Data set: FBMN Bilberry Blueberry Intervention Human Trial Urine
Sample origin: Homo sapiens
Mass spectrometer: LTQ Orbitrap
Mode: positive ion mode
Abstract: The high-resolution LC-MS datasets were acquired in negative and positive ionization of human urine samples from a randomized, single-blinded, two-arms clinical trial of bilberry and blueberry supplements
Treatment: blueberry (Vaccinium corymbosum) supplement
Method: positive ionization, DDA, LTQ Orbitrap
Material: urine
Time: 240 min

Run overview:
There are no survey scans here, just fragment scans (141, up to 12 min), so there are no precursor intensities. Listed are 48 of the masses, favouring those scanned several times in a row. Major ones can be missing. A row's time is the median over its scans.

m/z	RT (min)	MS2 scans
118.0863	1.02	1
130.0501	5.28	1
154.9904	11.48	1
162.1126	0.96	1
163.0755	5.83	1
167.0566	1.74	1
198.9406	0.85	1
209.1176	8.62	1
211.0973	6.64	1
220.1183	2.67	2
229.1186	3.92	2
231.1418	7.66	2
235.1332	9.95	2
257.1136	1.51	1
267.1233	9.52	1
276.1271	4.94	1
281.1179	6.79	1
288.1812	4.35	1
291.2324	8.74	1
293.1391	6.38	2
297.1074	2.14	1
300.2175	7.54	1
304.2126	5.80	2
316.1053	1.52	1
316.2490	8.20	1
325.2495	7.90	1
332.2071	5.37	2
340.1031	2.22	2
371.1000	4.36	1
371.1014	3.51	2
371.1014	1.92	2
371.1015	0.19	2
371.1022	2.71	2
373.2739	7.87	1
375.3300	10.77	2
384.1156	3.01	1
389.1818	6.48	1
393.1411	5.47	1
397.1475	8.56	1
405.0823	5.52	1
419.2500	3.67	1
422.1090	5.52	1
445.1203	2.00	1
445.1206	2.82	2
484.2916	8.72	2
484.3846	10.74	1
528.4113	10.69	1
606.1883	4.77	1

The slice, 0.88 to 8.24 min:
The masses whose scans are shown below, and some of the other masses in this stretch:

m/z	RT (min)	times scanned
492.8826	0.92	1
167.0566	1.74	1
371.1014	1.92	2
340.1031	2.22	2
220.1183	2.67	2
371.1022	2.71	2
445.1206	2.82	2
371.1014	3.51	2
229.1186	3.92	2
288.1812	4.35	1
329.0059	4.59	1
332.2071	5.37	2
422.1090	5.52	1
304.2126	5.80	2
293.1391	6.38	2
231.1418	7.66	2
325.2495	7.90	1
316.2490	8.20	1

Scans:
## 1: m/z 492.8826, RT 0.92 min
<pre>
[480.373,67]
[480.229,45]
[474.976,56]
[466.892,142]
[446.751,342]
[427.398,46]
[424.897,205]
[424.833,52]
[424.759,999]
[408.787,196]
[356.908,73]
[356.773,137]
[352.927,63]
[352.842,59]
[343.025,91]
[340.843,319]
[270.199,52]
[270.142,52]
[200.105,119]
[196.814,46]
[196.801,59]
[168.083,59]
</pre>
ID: Likely inorganic or metal-containing ion. (p = 0.65)

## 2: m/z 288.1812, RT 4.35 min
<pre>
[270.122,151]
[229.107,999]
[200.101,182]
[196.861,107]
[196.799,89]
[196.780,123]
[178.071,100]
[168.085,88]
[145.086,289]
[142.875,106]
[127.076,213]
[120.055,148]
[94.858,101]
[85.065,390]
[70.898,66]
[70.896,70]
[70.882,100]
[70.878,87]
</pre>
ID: Tentatively the lipid CAR 7:1;O (C14H25NO5, [M+H]+). A better scan would help confirm this. (p = 0.62).
Peak assignments: 85.065 = C5H9O+ | 127.076 = C7H11O2+ (C7H15NO3 lost) | 145.086 = C7H13O3+ (C7H13NO2 lost) | 178.071 = C6H12NO5+ (C8H14 lost) | 229.107 = C11H17O5+ (C3H9N lost)

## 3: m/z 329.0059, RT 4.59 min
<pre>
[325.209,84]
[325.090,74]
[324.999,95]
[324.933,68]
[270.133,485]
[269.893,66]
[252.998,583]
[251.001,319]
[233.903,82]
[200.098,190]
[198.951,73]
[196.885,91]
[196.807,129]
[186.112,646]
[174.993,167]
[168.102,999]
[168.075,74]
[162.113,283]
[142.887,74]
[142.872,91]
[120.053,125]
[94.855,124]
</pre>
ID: No confident match or formula.

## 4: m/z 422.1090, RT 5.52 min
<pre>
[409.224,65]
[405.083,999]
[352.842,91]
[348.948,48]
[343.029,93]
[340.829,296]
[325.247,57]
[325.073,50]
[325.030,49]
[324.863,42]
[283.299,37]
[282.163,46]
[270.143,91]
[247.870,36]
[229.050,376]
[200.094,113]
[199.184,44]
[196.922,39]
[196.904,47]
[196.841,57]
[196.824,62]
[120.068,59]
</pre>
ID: Candidate ion formulas, none certain: C16H20F3N3O5P+ 0.13; C17H20ClF3N3O4+ 0.12. Neutral losses: NH3 to 405.083.

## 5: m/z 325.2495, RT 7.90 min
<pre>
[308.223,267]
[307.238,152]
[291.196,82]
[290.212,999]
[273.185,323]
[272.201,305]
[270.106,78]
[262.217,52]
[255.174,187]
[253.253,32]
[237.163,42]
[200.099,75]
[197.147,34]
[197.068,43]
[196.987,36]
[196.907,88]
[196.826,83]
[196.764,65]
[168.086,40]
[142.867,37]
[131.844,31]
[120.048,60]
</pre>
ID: Best ion formula, uncertain: C18H33N2O3+. A better scan would help confirm this. (p = 0.74).
Peak assignments: 290.212 = C18H28NO2+ (H2O + NH3 lost) | 307.238 = C18H31N2O2+ (H2O lost)

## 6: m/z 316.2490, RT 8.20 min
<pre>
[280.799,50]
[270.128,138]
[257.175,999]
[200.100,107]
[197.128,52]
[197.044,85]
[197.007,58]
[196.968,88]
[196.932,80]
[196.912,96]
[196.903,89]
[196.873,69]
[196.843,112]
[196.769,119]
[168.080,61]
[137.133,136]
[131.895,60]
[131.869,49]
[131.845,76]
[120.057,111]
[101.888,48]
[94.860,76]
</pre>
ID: Best ion formula, uncertain: C17H34NO4+. A better scan would help confirm this. (p = 0.85).
Peak assignments: 120.057 = C8H8O+• | 137.133 = C10H17+ (C7H17NO4 lost) | 257.175 = C14H25O4+ (C3H9N lost)

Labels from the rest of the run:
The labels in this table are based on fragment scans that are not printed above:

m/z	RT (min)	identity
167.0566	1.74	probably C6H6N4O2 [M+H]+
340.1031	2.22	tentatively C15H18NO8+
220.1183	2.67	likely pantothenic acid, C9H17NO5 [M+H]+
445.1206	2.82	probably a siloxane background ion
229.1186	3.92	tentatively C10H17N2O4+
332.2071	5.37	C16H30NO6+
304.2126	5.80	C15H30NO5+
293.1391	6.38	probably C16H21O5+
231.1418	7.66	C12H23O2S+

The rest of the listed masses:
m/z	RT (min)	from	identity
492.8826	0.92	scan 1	probably an inorganic or metal-containing ion
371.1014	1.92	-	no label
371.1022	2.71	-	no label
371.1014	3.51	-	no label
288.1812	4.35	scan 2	tentatively CAR 7:1;O, C14H25NO5 [M+H]+
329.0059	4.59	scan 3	no label
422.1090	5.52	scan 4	no label
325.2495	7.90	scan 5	tentatively C18H33N2O3+
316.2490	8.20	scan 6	tentatively C17H34NO4+